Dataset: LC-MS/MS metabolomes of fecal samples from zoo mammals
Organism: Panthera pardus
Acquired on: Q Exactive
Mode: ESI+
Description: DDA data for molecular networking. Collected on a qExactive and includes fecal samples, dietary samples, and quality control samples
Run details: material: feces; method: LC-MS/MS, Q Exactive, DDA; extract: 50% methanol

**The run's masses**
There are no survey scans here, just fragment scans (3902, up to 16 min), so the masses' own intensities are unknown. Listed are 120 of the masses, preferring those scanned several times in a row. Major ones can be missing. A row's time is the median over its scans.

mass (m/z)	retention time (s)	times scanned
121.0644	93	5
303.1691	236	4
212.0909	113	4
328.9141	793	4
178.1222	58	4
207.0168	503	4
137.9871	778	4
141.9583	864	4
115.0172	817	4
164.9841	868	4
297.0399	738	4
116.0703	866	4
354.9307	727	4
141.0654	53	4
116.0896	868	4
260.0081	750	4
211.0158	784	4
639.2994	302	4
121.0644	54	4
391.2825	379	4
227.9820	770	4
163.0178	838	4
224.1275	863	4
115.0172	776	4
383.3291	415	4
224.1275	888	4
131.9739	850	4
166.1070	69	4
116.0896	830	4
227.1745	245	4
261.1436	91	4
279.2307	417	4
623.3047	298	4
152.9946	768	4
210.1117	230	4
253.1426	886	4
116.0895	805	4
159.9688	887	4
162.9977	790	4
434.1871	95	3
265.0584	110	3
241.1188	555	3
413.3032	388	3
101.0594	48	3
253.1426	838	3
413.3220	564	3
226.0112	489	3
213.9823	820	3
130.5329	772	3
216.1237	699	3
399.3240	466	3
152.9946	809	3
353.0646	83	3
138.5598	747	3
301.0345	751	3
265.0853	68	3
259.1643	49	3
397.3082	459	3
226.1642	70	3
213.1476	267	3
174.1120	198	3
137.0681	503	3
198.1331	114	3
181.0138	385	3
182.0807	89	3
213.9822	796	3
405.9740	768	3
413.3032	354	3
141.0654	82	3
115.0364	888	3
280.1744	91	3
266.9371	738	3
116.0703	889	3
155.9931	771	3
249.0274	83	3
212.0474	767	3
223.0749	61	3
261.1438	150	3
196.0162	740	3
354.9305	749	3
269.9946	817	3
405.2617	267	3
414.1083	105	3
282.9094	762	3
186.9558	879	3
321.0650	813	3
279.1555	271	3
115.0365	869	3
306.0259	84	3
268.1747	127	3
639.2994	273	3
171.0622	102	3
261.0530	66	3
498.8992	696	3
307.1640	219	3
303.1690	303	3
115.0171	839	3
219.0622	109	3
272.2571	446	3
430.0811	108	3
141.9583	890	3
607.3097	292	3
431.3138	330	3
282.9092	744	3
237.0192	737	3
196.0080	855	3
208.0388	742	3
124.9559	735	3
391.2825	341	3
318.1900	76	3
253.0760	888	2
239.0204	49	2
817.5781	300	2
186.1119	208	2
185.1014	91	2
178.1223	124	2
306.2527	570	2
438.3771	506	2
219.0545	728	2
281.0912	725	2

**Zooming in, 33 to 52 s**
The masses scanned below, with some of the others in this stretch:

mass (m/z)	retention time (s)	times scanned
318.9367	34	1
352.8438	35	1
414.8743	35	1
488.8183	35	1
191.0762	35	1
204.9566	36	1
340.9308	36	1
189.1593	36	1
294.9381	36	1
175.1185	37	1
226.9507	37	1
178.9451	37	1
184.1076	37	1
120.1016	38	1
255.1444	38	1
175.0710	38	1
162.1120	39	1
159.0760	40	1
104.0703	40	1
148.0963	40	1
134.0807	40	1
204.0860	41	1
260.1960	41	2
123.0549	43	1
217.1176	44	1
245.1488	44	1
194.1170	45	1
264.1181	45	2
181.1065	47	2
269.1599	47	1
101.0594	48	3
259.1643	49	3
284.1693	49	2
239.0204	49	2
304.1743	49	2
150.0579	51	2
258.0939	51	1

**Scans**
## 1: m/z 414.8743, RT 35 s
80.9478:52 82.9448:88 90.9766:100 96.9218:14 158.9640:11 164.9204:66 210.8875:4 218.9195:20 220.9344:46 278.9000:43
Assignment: Likely inorganic or metal-containing ion.

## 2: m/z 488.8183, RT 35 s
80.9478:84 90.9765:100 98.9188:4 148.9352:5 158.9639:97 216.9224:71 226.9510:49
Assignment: Likely inorganic or metal-containing ion.

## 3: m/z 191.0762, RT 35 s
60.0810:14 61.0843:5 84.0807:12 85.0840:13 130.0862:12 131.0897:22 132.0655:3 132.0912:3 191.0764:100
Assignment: No confident formula. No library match.

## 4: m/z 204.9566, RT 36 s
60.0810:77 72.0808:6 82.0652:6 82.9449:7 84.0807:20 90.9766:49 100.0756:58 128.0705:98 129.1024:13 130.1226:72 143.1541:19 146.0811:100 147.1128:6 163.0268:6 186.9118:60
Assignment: No confident formula. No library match.

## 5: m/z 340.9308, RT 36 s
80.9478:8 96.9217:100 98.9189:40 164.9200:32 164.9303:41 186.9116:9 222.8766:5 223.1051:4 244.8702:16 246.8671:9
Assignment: Likely inorganic or metal-containing ion.

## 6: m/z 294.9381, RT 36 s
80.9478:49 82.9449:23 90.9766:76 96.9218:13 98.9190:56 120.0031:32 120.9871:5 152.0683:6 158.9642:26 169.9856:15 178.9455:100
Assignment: Likely salt cluster ion.

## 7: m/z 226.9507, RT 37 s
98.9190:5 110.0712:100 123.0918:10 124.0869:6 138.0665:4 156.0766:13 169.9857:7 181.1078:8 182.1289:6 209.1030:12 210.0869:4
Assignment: Likely salt cluster ion. A better scan would help confirm this.

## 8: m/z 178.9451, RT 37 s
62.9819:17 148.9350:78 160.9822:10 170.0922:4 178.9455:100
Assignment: Likely inorganic or metal-containing ion.

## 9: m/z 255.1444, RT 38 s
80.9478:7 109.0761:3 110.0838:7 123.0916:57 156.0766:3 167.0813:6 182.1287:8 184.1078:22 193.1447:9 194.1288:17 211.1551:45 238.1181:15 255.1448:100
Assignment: Ion C11H19N4O3+, likely [M+H]+ of C11H18N4O3; structure open. Likely class: Peptidomimetics.
Peak assignments:
- 109.0761 C6H9N2+
- 123.0916 C7H11N2+
- 156.0766 C6H10N3O2+
- 167.0813 C8H11N2O2+
- 182.1287 C9H16N3O+
- 184.1078 C8H14N3O2+
- 193.1447 C10H17N4+
- 194.1288 C10H16N3O+
- 211.1551 C10H19N4O+
- 238.1181 C11H16N3O3+
- 255.1448 precursor
Candidates for C11H18N4O3 [M+H]+, with the chance of each:
- CCn1cncc1CC(NC(=O)CCN)C(=O)O (in silico), p=0.07
- Homoanserine, Cn1cncc1CC(NC(=O)CCCN)C(=O)O, p=0.03
- CNCCC(=O)NC(Cc1cncn1C)C(=O)O (in silico), p=0.03
- not listed, p=0.87

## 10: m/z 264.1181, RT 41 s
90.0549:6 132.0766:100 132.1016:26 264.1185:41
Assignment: Ion C9H18N3O6+, likely [M+H]+ of C9H17N3O6; structure open.
Peak assignments:
- 90.0549 C3H8NO2+
- 132.0766 C4H10N3O2+
- 132.1016 C6H14NO2+
- 264.1185 precursor
Candidates for C9H17N3O6 [M+H]+, with the chance of each:
- Creatine riboside, CN(CC(=O)O)C(N)=NC1OC(CO)C(O)C1O, p=0.50
- CN(CC(=O)OC1OCC(O)C(O)C1O)C(=N)N (in silico), p=0.03
- not listed, p=0.47

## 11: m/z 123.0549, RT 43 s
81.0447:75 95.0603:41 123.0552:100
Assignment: Likely imidazole propionate, O=C(O)CCc1c[nH]cn1 (C6H8N2O2, [M+H-H2O]+). Likely class: Azoles.
Peak assignments:
- 81.0447 C4H5N2+
- 95.0603 C5H7N2+
- 123.0552 precursor
Candidates for C6H8N2O2 [M+H-H2O]+, with the chance of each:
- imidazole propionate, O=C(O)CCc1c[nH]cn1, p=0.81
- not listed, p=0.19

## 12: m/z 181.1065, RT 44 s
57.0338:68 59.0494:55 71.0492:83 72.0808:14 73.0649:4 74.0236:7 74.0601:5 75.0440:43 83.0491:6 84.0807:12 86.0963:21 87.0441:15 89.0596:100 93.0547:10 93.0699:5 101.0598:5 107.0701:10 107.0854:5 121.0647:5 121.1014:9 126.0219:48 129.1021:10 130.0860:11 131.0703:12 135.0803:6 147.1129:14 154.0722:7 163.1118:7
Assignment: Small ions: 130.0860 C6H12NO2+, 129.1021 C6H13N2O+, 121.1014 C9H13+, 107.0701 C4H11O3+, 93.0699 C7H9+, 93.0547 C3H9O3+, 89.0596 C4H9O2+, 86.0963 C5H12N+, 84.0807 C5H10N+, 75.0440 C3H7O2+, 72.0808 C4H10N+, 59.0494 C3H7O+. No confident formula. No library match.

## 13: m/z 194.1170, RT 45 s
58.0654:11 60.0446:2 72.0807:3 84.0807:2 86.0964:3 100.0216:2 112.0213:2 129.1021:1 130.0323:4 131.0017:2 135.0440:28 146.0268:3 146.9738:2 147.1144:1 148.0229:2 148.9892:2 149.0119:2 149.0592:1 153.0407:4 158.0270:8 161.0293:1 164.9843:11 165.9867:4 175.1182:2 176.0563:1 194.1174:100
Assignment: Ion C11H16NO2+, likely [M+H]+ of C11H15NO2; structure open.
Peak assignments:
- 58.0654 C3H8N+
- 60.0446 C2H6NO+
- 72.0807 C4H10N+
- 84.0807 C5H10N+
- 86.0964 C5H12N+
- 135.0440 C8H7O2+
- 149.0592 C9H9O2+
- 194.1174 precursor
Candidates for C11H15NO2 [M+H]+, with the chance of each:
- 1,3-Benzodioxolylbutanamine, CCC(N)Cc1ccc2c(c1)OCO2, p=0.13
- CNC(C)Cc1cccc(C(=O)O)c1 (in silico), p=0.04
- not listed, p=0.83

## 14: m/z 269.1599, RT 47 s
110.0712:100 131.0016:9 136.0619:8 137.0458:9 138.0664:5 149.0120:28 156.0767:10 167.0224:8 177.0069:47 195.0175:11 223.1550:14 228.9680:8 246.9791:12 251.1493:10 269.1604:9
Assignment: Tentatively Histidinyl-Isoleucine, CCC(C)C(NC(=O)C(N)Cc1c[nH]cn1)C(=O)O or a related isomer (C12H20N4O3, [M+H]+).
Peak assignments:
- 110.0712 C5H8N3+
- 137.0458 C5H5N4O+
- 138.0664 C6H8N3O+
- 156.0767 C6H10N3O2+
- 223.1550 C11H19N4O+
- 251.1493 C12H19N4O2+
- 269.1604 precursor

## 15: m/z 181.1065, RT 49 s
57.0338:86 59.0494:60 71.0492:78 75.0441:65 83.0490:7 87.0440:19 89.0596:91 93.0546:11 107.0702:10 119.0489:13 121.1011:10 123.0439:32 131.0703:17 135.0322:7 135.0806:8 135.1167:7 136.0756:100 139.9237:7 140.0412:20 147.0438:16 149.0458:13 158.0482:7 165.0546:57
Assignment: Ion C7H17O5+, likely [M+H]+ of C7H16O5; structure open.
Peak assignments:
- 57.0338 C3H5O+
- 59.0494 C3H7O+
- 71.0492 C4H7O+
- 75.0441 C3H7O2+
- 83.0490 C5H7O+
- 87.0440 C4H7O2+
- 89.0596 C4H9O2+
- 93.0546 C3H9O3+
- 107.0702 C4H11O3+
- 131.0703 C6H11O3+
Candidates for C7H16O5 [M+H]+, with the chance of each:
- 3-(2-hydroxy-3-methoxypropoxy)propane-1,2-diol, COCC(O)COCC(O)CO, p=0.11
- 3-[(2S)-3-hydroxy-2-methoxypropoxy]propane-1,2-diol, COC(CO)COCC(O)CO, p=0.08
- COCC(CO)OC(CO)CO (in silico), p=0.03
- not listed, p=0.78

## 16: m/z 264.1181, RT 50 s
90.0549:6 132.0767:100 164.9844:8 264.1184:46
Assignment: Tentative composition C9H18N3O6+.
Peak assignments:
- 90.0549 C3H8NO2+
- 132.0767 C4H10N3O2+
- 264.1184 precursor
Candidates for C9H17N3O6 [M+H]+, with the chance of each:
- Creatine riboside, CN(CC(=O)O)C(N)=NC1OC(CO)C(O)C1O, p=0.42
- CN(CC(=O)OC(C=O)C(O)C(O)CO)C(=N)N, p=0.04
- not listed, p=0.54

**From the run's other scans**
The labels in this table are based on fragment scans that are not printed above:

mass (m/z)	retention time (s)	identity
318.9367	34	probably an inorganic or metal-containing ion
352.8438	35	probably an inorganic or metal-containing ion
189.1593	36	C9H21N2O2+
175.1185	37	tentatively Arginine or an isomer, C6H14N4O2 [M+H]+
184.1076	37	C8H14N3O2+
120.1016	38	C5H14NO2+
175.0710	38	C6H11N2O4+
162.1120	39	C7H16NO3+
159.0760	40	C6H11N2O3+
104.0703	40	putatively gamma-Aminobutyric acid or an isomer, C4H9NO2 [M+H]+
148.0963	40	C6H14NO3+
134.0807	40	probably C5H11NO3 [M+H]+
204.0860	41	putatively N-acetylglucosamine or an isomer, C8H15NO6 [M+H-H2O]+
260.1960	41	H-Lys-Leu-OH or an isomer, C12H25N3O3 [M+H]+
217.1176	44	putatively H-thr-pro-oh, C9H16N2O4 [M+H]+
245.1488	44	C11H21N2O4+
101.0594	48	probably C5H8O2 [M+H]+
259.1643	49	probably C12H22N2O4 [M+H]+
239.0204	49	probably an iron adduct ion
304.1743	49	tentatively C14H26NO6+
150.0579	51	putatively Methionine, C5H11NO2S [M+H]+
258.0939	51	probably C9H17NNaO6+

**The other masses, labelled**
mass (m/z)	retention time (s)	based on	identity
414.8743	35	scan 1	probably an inorganic or metal-containing ion
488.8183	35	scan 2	probably an inorganic or metal-containing ion
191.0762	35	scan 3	not assigned
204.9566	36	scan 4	not assigned
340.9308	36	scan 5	probably an inorganic or metal-containing ion
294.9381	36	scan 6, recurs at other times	probably a salt cluster ion (perhaps background, or a peak's tail)
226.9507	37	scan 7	probably a salt cluster ion
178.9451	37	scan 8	probably an inorganic or metal-containing ion
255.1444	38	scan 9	probably C11H18N4O3 [M+H]+
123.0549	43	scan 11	likely imidazole propionate, C6H8N2O2 [M+H-H2O]+
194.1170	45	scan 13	probably C11H15NO2 [M+H]+
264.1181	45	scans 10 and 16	probably C9H17N3O6 [M+H]+
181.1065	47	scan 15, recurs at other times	probably C7H16O5 [M+H]+ (perhaps background, or a peak's tail)
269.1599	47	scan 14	tentatively Histidinyl-Isoleucine or an isomer, C12H20N4O3 [M+H]+
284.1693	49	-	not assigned